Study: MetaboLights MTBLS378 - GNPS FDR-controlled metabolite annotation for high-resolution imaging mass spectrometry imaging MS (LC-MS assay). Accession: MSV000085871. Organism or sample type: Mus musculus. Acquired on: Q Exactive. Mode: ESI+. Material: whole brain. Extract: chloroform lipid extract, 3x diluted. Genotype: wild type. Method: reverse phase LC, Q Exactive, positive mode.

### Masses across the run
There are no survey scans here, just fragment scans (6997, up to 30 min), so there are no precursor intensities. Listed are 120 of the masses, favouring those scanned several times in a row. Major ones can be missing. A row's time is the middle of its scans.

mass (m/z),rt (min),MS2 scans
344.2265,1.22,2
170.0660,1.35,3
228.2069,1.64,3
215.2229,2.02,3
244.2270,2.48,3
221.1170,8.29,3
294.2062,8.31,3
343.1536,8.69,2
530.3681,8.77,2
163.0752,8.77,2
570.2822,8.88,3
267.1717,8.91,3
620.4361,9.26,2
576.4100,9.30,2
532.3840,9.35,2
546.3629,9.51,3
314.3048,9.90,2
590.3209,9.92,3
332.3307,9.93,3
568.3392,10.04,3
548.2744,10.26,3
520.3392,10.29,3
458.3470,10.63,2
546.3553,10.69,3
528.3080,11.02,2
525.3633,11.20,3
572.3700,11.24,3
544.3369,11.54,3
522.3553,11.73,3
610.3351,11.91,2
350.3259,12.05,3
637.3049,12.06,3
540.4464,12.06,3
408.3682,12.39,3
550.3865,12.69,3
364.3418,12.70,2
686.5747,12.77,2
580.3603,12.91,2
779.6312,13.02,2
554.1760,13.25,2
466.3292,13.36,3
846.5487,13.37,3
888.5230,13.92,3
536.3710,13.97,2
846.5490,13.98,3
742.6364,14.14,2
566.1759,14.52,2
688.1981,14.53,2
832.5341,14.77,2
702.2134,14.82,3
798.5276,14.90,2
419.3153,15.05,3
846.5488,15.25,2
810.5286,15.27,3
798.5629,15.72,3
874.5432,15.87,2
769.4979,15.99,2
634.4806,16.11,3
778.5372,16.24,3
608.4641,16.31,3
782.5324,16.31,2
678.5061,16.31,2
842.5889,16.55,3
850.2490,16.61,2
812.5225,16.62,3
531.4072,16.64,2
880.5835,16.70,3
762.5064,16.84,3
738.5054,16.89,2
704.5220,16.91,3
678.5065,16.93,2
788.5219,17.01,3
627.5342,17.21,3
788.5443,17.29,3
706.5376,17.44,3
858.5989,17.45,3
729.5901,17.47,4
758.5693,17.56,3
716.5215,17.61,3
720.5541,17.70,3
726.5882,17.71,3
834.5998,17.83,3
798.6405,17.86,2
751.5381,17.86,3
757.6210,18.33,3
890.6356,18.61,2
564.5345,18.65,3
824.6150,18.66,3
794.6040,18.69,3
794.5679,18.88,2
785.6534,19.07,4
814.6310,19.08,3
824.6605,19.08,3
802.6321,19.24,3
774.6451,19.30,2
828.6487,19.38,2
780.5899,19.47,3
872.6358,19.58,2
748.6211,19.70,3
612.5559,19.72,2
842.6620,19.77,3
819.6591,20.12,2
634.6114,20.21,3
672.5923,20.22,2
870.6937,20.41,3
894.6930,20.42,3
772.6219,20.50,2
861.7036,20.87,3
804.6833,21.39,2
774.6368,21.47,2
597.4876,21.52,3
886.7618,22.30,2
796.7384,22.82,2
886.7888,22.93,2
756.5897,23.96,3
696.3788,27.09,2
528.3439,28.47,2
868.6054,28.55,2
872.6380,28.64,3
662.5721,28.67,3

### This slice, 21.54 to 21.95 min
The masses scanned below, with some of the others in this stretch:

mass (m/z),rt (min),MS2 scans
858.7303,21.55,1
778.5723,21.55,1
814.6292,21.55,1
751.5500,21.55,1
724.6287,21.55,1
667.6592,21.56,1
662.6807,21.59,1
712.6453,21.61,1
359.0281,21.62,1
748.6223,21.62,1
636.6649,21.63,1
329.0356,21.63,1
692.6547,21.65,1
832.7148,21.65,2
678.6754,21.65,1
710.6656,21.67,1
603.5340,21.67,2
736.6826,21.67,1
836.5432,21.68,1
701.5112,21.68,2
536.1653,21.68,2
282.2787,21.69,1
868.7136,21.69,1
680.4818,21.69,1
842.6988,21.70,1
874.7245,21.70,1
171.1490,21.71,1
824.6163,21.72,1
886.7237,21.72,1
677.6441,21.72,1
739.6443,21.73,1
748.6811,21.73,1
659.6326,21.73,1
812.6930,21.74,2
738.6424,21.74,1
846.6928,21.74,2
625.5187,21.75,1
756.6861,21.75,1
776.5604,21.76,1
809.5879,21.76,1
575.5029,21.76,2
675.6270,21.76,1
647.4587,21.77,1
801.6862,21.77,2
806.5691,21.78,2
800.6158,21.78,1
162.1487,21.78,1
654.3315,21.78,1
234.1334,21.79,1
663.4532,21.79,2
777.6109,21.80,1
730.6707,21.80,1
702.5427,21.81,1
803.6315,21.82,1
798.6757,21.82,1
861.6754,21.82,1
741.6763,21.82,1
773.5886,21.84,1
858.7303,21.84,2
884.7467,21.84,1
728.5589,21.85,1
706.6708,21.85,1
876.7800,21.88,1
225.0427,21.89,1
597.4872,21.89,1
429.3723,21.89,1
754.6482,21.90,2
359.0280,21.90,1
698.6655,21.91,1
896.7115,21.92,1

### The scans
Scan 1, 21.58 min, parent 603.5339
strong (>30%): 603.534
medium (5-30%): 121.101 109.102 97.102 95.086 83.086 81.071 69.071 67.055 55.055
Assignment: Ion formula C39H71O4+; adduct and structure open. Class: Glycerolipids.
Annotated peaks: m/z 55.055 C4H7+; m/z 67.055 C5H7+; m/z 69.071 C5H9+; m/z 81.071 C6H9+; m/z 83.086 C6H11+; m/z 95.086 C7H11+; m/z 97.102 C7H13+; m/z 109.102 C8H13+; m/z 121.101 C9H13+; m/z 603.534 precursor

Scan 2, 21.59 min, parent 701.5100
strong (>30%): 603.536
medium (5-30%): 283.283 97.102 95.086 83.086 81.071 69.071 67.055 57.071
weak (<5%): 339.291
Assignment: Likely formula C39H73O8P ([M+H]+, ion C39H74O8P+). Class: Glycerophospholipids.
Annotated peaks: m/z 57.071 C4H9+; m/z 67.055 C5H7+; m/z 69.071 C5H9+; m/z 81.071 C6H9+; m/z 83.086 C6H11+; m/z 95.086 C7H11+; m/z 97.102 C7H13+; m/z 339.291 C21H39O3+; m/z 603.536 C39H71O4+ (loss of H3PO4)

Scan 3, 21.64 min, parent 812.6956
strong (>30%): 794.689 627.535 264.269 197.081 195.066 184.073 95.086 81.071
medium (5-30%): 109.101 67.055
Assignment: Fragments are those of a hexosylceramide. Mass fits HexCer 18:1;O2/24:0, C48H93NO8, as [M+H]+.
Annotated peaks: m/z 67.055 C5H7+; m/z 81.071 C6H9+; m/z 95.086 C7H11+; m/z 109.101 C8H13+; m/z 195.066 C10H11O4+; m/z 197.081 C10H13O4+; m/z 264.269 C18H34N+; m/z 794.689 C48H92NO7+ (loss of H2O)

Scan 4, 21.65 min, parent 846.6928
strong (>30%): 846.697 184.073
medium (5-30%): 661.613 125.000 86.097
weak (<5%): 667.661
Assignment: [M+H]+ of PC 40:0, C48H96NO8P (rule-based lipid annotation). Only the total of carbons and double bonds is known.
Annotated peaks: m/z 86.097 C5H12N+; m/z 125.000 C2H6O4P+; m/z 661.613 C43H81O4+; m/z 667.661 C43H87O4+ (loss of C5H10NO4P); m/z 846.697 precursor

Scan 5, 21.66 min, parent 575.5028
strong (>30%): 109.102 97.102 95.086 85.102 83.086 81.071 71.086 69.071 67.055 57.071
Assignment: Ion formula C37H67O4+; adduct and structure open. Class: Glycerolipids.
Annotated peaks: m/z 57.071 C4H9+; m/z 67.055 C5H7+; m/z 69.071 C5H9+; m/z 71.086 C5H11+; m/z 81.071 C6H9+; m/z 83.086 C6H11+; m/z 85.102 C6H13+; m/z 95.086 C7H11+; m/z 97.102 C7H13+; m/z 109.102 C8H13+

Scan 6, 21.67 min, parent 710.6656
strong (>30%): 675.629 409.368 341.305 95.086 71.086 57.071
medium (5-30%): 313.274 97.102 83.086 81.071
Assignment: Fragments are those of a diacylglycerol. Mass fits DG 18:0_23:1, C44H84O5, as [M+NH4]+.
Annotated peaks: m/z 57.071 C4H9+; m/z 71.086 C5H11+; m/z 81.071 C6H9+; m/z 83.086 C6H11+; m/z 95.086 C7H11+; m/z 97.102 C7H13+; m/z 341.305 C21H41O3+; m/z 675.629 C44H83O4+ (loss of H2O + NH3)

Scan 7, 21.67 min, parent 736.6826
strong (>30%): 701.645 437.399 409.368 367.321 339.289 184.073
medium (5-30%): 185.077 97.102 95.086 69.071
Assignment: Formula only (level 4): ion C46H90NO5+; adduct uncertain.
Annotated peaks: m/z 69.071 C5H9+; m/z 95.086 C7H11+; m/z 97.102 C7H13+; m/z 339.289 C21H39O3+; m/z 367.321 C23H43O3+; m/z 409.368 C26H49O3+; m/z 437.399 C28H53O3+; m/z 701.645 C46H85O4+ (loss of H2O + NH3)

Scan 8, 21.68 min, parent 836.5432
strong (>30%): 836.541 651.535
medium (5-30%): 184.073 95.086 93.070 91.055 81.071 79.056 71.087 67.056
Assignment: [M+H]+ of PS 40:6, C46H78NO10P (rule-based lipid annotation). Only the total of carbons and double bonds is known.
Annotated peaks: m/z 91.055 C7H7+; m/z 93.070 C7H9+; m/z 95.086 C7H11+; m/z 836.541 precursor

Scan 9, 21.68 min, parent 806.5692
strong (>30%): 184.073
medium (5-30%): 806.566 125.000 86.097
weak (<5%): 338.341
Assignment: PC 38:6, C46H80NO8P, [M+H]+; phosphatidylcholine by its class-specific fragments.
Annotated peaks: m/z 86.097 C5H12N+; m/z 125.000 C2H6O4P+; m/z 806.566 precursor

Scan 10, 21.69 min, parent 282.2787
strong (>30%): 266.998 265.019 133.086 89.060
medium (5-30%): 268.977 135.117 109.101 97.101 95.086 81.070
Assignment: Ion formula probably C18H36NO+. Possibly formed in the source. Some main peaks are unassigned, so the spectrum may be mixed.

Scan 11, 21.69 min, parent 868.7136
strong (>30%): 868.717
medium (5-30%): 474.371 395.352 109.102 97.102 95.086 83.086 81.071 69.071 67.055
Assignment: Ion formula probably C51H99NO7P+. Another ion of the same compound would help confirm this.
Annotated peaks: m/z 67.055 C5H7+; m/z 69.071 C5H9+; m/z 81.071 C6H9+; m/z 83.086 C6H11+; m/z 95.086 C7H11+; m/z 97.102 C7H13+; m/z 109.102 C8H13+; m/z 474.371 C26H53NO4P+; m/z 868.717 precursor

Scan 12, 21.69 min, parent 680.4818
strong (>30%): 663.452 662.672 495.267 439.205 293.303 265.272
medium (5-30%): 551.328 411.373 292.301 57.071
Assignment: Ion formula probably C42H67NO4P+. This scan alone may not settle the call.

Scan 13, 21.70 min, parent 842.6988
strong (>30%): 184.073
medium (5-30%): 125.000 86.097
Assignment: Ion formula C49H97NO7P+; adduct and structure open. Class: Glycerophospholipids. This scan alone may not settle the call.
Annotated peaks: m/z 86.097 C5H12N+; m/z 125.000 C2H6O4P+

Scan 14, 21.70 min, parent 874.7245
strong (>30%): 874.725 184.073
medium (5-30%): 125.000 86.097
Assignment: PC 42:0, C50H100NO8P, [M+H]+; phosphatidylcholine by its class-specific fragments. Sum composition; the individual chains are not resolved.
Annotated peaks: m/z 86.097 C5H12N+; m/z 125.000 C2H6O4P+; m/z 874.725 precursor

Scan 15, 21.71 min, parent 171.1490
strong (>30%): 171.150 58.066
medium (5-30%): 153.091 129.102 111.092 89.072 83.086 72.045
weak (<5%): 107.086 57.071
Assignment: Ion formula C9H19N2O+; adduct and structure open.
Annotated peaks: m/z 57.071 C4H9+ (loss of C5H10N2O); m/z 58.066 C3H8N+ (loss of C6H11NO); m/z 72.045 C3H6NO+ (loss of C6H13N); m/z 83.086 C6H11+ (loss of C3H8N2O); m/z 89.072 C3H9N2O+ (loss of C6H10); m/z 107.086 C8H11+; m/z 111.092 C6H11N2+ (loss of C3H8O); m/z 129.102 C6H13N2O+ (loss of C3H6); m/z 171.150 precursor
Ranked candidates for C9H18N2O [M+H]+: 3-Cyclohexyl-1,1-dimethylurea, CN(C)C(=O)NC1CCCCC1, p=11%; other, p=89%

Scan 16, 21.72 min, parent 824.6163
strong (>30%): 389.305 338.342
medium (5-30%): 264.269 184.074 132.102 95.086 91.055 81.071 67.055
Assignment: Tentatively CCCCCC=CCC=CCC=CCC=CCCCCCC(=O)OCC(O)COP(=O)(O)OCCNC(=O)CCCCCCCCCCCCCCCCCCC or a related isomer (C47H86NO8P, [M+H]+). Class: Glycerophospholipids.
Annotated peaks: m/z 67.055 C5H7+; m/z 81.071 C6H9+; m/z 91.055 C7H7+; m/z 95.086 C7H11+; m/z 132.102 C6H14NO2+; m/z 264.269 C18H34N+; m/z 338.342 C22H44NO+

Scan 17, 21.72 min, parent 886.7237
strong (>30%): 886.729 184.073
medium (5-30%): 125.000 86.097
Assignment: Fragments are those of a phosphatidylcholine. Mass fits PC 43:1, C51H100NO8P, as [M+H]+.
Annotated peaks: m/z 86.097 C5H12N+; m/z 125.000 C2H6O4P+; m/z 886.729 precursor

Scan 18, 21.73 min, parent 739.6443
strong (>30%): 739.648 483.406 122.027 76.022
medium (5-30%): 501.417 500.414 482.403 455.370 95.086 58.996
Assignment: By mass alone: 95.086 C7H11+.

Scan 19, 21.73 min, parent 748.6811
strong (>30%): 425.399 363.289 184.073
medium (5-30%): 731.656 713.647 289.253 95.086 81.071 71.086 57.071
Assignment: The ion is best explained as C47H90NO5+.
Annotated peaks: m/z 57.071 C4H9+; m/z 71.086 C5H11+; m/z 81.071 C6H9+; m/z 95.086 C7H11+; m/z 289.253 C20H33O+; m/z 363.289 C23H39O3+; m/z 425.399 C27H53O3+; m/z 713.647 C47H85O4+ (loss of H2O + NH3); m/z 731.656 C47H87O5+ (loss of NH3)

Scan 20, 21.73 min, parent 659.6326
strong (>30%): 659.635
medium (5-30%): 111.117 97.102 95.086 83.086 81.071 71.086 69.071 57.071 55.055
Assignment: Ion formula probably C44H83O3+.
Annotated peaks: m/z 55.055 C4H7+; m/z 57.071 C4H9+; m/z 69.071 C5H9+; m/z 71.086 C5H11+; m/z 81.071 C6H9+; m/z 83.086 C6H11+; m/z 95.086 C7H11+; m/z 97.102 C7H13+; m/z 111.117 C8H15+; m/z 659.635 precursor

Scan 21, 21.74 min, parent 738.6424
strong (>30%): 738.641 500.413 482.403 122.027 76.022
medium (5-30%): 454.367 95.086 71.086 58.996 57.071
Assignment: By mass alone: 95.086 C7H11+, 71.086 C5H11+.

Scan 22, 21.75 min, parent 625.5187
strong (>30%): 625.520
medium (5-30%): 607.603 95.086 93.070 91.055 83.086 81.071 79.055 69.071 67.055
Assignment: Likely formula C41H70O5 ([M+H-H2O]+, ion C41H69O4+). Class: Glycerolipids.
Annotated peaks: m/z 67.055 C5H7+; m/z 69.071 C5H9+; m/z 79.055 C6H7+; m/z 81.071 C6H9+; m/z 83.086 C6H11+; m/z 91.055 C7H7+; m/z 93.070 C7H9+; m/z 95.086 C7H11+; m/z 625.520 precursor

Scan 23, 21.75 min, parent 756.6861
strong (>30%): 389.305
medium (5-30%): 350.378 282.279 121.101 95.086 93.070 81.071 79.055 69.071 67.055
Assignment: Formula only (level 4): C49H86O4, [M+NH4]+.
Annotated peaks: m/z 67.055 C5H7+; m/z 69.071 C5H9+; m/z 79.055 C6H7+; m/z 81.071 C6H9+; m/z 93.070 C7H9+; m/z 95.086 C7H11+; m/z 121.101 C9H13+; m/z 282.279 C18H36NO+; m/z 350.378 C24H48N+; m/z 389.305 C25H41O3+

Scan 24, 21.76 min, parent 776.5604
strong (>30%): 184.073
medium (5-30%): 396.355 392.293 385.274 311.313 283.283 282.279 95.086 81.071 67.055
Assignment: Ion formula probably C45H79NO7P+. Class: Glycerophospholipids.
Annotated peaks: m/z 67.055 C5H7+; m/z 81.071 C6H9+; m/z 95.086 C7H11+; m/z 392.293 C20H43NO4P+

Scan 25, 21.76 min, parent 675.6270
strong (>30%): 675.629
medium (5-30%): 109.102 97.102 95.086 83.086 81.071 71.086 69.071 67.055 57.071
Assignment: Likely formula C44H84O5 ([M+H-H2O]+, ion C44H83O4+). Class: Glycerolipids.
Annotated peaks: m/z 57.071 C4H9+; m/z 67.055 C5H7+; m/z 69.071 C5H9+; m/z 71.086 C5H11+; m/z 81.071 C6H9+; m/z 83.086 C6H11+; m/z 95.086 C7H11+; m/z 97.102 C7H13+; m/z 109.102 C8H13+; m/z 675.629 precursor

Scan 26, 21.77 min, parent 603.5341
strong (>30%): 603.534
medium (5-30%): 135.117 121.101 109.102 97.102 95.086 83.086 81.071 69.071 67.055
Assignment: Likely formula C39H72O5 ([M+H-H2O]+, ion C39H71O4+). Class: Glycerolipids.
Annotated peaks: m/z 67.055 C5H7+; m/z 69.071 C5H9+; m/z 81.071 C6H9+; m/z 83.086 C6H11+; m/z 95.086 C7H11+; m/z 97.102 C7H13+; m/z 109.102 C8H13+; m/z 121.101 C9H13+; m/z 135.117 C10H15+; m/z 603.534 precursor

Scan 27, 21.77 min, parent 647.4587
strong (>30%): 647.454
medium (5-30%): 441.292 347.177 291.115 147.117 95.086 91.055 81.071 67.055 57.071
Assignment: By mass alone: 147.117 C11H15+, 95.086 C7H11+, 91.055 C7H7+, 81.071 C6H9+, 67.055 C5H7+. Often a marker: 91.055 (benzyl or tropylium); isomers are possible.

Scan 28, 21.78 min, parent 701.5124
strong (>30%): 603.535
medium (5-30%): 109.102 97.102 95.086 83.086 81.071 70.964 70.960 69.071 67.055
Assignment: Likely formula C39H73O8P ([M+H]+, ion C39H74O8P+). Class: Glycerophospholipids.
Annotated peaks: m/z 67.055 C5H7+; m/z 69.071 C5H9+; m/z 81.071 C6H9+; m/z 83.086 C6H11+; m/z 95.086 C7H11+; m/z 97.102 C7H13+; m/z 109.102 C8H13+; m/z 603.535 C39H71O4+ (loss of H3PO4)

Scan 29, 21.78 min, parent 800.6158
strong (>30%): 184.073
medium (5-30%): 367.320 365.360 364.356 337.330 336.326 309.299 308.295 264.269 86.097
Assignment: Ion formula C45H87NO8P+; adduct and structure open. Class: Glycerophospholipids.
Annotated peaks: m/z 86.097 C5H12N+; m/z 264.269 C18H34N+; m/z 308.295 C20H38NO+; m/z 336.326 C22H42NO+

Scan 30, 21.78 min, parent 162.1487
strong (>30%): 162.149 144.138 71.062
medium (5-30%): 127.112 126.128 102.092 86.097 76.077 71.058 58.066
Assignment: Ion formula C8H20NO2+; adduct and structure open.
Annotated peaks: m/z 58.066 C3H8N+ (loss of C5H12O2); m/z 76.077 C3H10NO+ (loss of C5H10O); m/z 86.097 C5H12N+ (loss of C3H8O2); m/z 102.092 C5H12NO+ (loss of C3H8O); m/z 126.128 C8H16N+ (loss of 2 H2O); m/z 127.112 C8H15O+ (loss of H2O + NH3); m/z 144.138 C8H18NO+ (loss of H2O); m/z 162.149 precursor

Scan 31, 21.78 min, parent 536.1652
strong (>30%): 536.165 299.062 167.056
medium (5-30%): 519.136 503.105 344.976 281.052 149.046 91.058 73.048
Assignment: Likely siloxane background ion.

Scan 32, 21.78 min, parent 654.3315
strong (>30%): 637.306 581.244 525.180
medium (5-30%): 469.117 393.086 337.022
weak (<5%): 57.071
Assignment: Tentatively CC(C)(C)c1ccc(OP2(=O)OCC3(CO2)COP(=O)(Oc2ccc(C(C)(C)C)cc2C(C)(C)C)OC3)c(C(C)(C)C)c1 (C33H50O8P2, [M+NH4]+). Class: Organic phosphoric acids and derivatives.
Annotated peaks: m/z 57.071 C4H9+; m/z 525.180 C25H35O8P2+ (loss of C8H19N); m/z 581.244 C29H43O8P2+ (loss of C4H11N); m/z 637.306 C33H51O8P2+ (loss of NH3)
Ranked candidates for C33H50O8P2 [M+NH4]+: CC(C)(C)c1ccc(OP2(=O)OCC3(CO2)COP(=O)(Oc2ccc(C(C)(C)C)cc2C(C)(C)C)OC3)c(C(C)(C)C)c1, p=65%; other, p=35%

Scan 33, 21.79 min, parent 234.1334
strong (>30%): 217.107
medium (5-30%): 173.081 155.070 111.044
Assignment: Ion formula C10H20NO5+; adduct and structure open.
Annotated peaks: m/z 111.044 C6H7O2+; m/z 155.070 C8H11O3+; m/z 173.081 C8H13O4+ (loss of C2H7NO); m/z 217.107 C10H17O5+ (loss of NH3)

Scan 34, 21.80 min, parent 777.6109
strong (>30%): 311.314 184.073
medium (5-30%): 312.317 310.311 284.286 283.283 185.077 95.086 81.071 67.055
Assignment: Probably PC 34:1, C42H82NO8P, as [M+NH4]+.
Annotated peaks: m/z 67.055 C5H7+; m/z 81.071 C6H9+; m/z 95.086 C7H11+; m/z 310.311 C20H40NO+

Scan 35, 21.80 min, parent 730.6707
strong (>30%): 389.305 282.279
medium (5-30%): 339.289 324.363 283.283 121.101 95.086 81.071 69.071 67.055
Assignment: Ion formula C47H88NO4+; adduct and structure open. Class: Glycerolipids.
Annotated peaks: m/z 67.055 C5H7+; m/z 69.071 C5H9+; m/z 81.071 C6H9+; m/z 95.086 C7H11+; m/z 121.101 C9H13+; m/z 282.279 C18H36NO+; m/z 324.363 C22H46N+

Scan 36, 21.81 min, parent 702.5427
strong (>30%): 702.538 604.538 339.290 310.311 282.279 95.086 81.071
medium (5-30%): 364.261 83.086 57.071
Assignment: By mass alone: 95.086 C7H11+, 83.086 C6H11+, 81.071 C6H9+.

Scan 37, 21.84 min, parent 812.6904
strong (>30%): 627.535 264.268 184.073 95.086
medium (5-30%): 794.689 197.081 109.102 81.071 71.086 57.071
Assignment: By mass alone: 109.102 C8H13+, 95.086 C7H11+, 81.071 C6H9+, 71.086 C5H11+, 57.071 C4H9+.

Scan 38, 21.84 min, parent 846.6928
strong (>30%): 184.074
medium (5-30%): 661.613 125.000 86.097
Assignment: Fragments are those of a phosphatidylcholine. Mass fits PC 40:0, C48H96NO8P, as [M+H]+. Only the total of carbons and double bonds is known.
Annotated peaks: m/z 86.097 C5H12N+; m/z 125.000 C2H6O4P+; m/z 661.613 C43H81O4+

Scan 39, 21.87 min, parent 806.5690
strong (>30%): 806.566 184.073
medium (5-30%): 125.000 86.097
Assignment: Lipid PC 38:6 (C46H80NO8P, [M+H]+); chains and positions are not fixed.
Annotated peaks: m/z 86.097 C5H12N+; m/z 125.000 C2H6O4P+; m/z 806.566 precursor

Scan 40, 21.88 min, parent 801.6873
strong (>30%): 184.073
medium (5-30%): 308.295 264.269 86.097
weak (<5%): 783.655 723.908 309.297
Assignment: sphingomyelin; SM 41:1;O2; C46H93N2O6P; [M+H]+. Only the total of carbons and double bonds is known.
Annotated peaks: m/z 86.097 C5H12N+; m/z 264.269 C18H34N+; m/z 308.295 C20H38NO+

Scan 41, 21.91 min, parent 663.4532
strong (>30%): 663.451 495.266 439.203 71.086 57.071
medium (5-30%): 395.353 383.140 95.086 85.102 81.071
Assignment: By mass alone: 95.086 C7H11+, 85.102 C6H13+, 81.071 C6H9+, 71.086 C5H11+.

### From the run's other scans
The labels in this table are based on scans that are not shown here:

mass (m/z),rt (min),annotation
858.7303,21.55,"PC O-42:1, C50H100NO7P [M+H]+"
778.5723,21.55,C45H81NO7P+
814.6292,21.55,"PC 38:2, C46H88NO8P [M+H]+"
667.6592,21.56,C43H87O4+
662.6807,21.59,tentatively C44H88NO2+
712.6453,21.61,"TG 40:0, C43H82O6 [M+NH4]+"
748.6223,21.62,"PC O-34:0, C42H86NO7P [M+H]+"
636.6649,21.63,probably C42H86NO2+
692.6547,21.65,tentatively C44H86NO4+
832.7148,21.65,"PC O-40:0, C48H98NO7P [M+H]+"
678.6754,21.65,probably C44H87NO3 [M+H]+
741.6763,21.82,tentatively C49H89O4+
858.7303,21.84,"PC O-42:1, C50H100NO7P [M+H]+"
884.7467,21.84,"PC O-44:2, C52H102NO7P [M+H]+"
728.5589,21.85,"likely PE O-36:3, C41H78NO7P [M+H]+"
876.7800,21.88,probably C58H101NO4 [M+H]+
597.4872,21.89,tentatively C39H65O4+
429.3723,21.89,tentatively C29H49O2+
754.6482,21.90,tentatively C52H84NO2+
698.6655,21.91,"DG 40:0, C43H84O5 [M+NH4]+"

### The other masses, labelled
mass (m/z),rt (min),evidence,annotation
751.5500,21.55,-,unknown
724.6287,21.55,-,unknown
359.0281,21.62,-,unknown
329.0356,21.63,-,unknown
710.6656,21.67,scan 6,"DG 18:0_23:1, C44H84O5 [M+NH4]+"
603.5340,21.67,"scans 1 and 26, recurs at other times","probably C39H72O5 [M+H-H2O]+ (perhaps background, or a peak's tail)"
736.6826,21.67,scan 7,C46H90NO5+
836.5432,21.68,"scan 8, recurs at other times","PS 40:6, C46H78NO10P [M+H]+ (perhaps background, or a peak's tail)"
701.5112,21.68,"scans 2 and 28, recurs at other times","probably C39H73O8P [M+H]+ (perhaps background, or a peak's tail)"
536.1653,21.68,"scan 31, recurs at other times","probably a siloxane background ion (perhaps background, or a peak's tail)"
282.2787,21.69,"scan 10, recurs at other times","tentatively C18H36NO+ (the spectrum may be mixed) (perhaps background, or a peak's tail)"
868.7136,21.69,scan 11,tentatively C51H99NO7P+
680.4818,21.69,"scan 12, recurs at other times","tentatively C42H67NO4P+ (perhaps background, or a peak's tail)"
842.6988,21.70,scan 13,probably C49H97NO7P+
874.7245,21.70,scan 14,"PC 42:0, C50H100NO8P [M+H]+"
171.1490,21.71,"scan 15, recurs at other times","C9H19N2O+ (perhaps background, or a peak's tail)"
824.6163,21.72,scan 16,"tentatively CCCCCC=CCC=CCC=CCC=CCCCCCC(=O)OCC(O)COP(=O)(O)OCCNC(=O)CCCCCCCCCCCCCCCCCCC or an isomer, C47H86NO8P [M+H]+"
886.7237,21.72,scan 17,"PC 43:1, C51H100NO8P [M+H]+"
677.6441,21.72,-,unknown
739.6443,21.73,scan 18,unknown
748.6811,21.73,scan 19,C47H90NO5+
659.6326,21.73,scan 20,tentatively C44H83O3+
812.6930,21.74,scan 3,"HexCer 18:1;O2/24:0, C48H93NO8 [M+H]+"
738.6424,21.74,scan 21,unknown
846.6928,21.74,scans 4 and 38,"PC 40:0, C48H96NO8P [M+H]+"
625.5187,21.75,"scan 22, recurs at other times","probably C41H70O5 [M+H-H2O]+ (perhaps background, or a peak's tail)"
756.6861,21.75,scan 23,probably C49H86O4 [M+NH4]+
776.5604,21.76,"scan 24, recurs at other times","tentatively C45H79NO7P+ (perhaps background, or a peak's tail)"
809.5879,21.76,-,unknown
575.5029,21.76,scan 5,C37H67O4+
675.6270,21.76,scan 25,probably C44H84O5 [M+H-H2O]+
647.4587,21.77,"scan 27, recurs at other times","unknown (perhaps background, or a peak's tail)"
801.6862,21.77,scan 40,"SM 41:1;O2, C46H93N2O6P [M+H]+"
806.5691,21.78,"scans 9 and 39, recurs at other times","PC 38:6, C46H80NO8P [M+H]+ (perhaps background, or a peak's tail)"
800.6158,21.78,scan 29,C45H87NO8P+
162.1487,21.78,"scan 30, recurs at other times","C8H20NO2+ (perhaps background, or a peak's tail)"
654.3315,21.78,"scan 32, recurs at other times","tentatively CC(C)(C)c1ccc(OP2(=O)OCC3(CO2)COP(=O)(Oc2ccc(C(C)(C)C)cc2C(C)(C)C)OC3)c(C(C)(C)C)c1, C33H50O8P2 [M+NH4]+, usually a lab contaminant (perhaps background, or a peak's tail)"
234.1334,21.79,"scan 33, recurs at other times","C10H20NO5+ (perhaps background, or a peak's tail)"
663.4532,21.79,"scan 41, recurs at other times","unknown (perhaps background, or a peak's tail)"
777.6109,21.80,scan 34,"likely PC 34:1, C42H82NO8P [M+NH4]+"
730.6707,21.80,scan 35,C47H88NO4+
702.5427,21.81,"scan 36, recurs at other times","unknown (perhaps background, or a peak's tail)"
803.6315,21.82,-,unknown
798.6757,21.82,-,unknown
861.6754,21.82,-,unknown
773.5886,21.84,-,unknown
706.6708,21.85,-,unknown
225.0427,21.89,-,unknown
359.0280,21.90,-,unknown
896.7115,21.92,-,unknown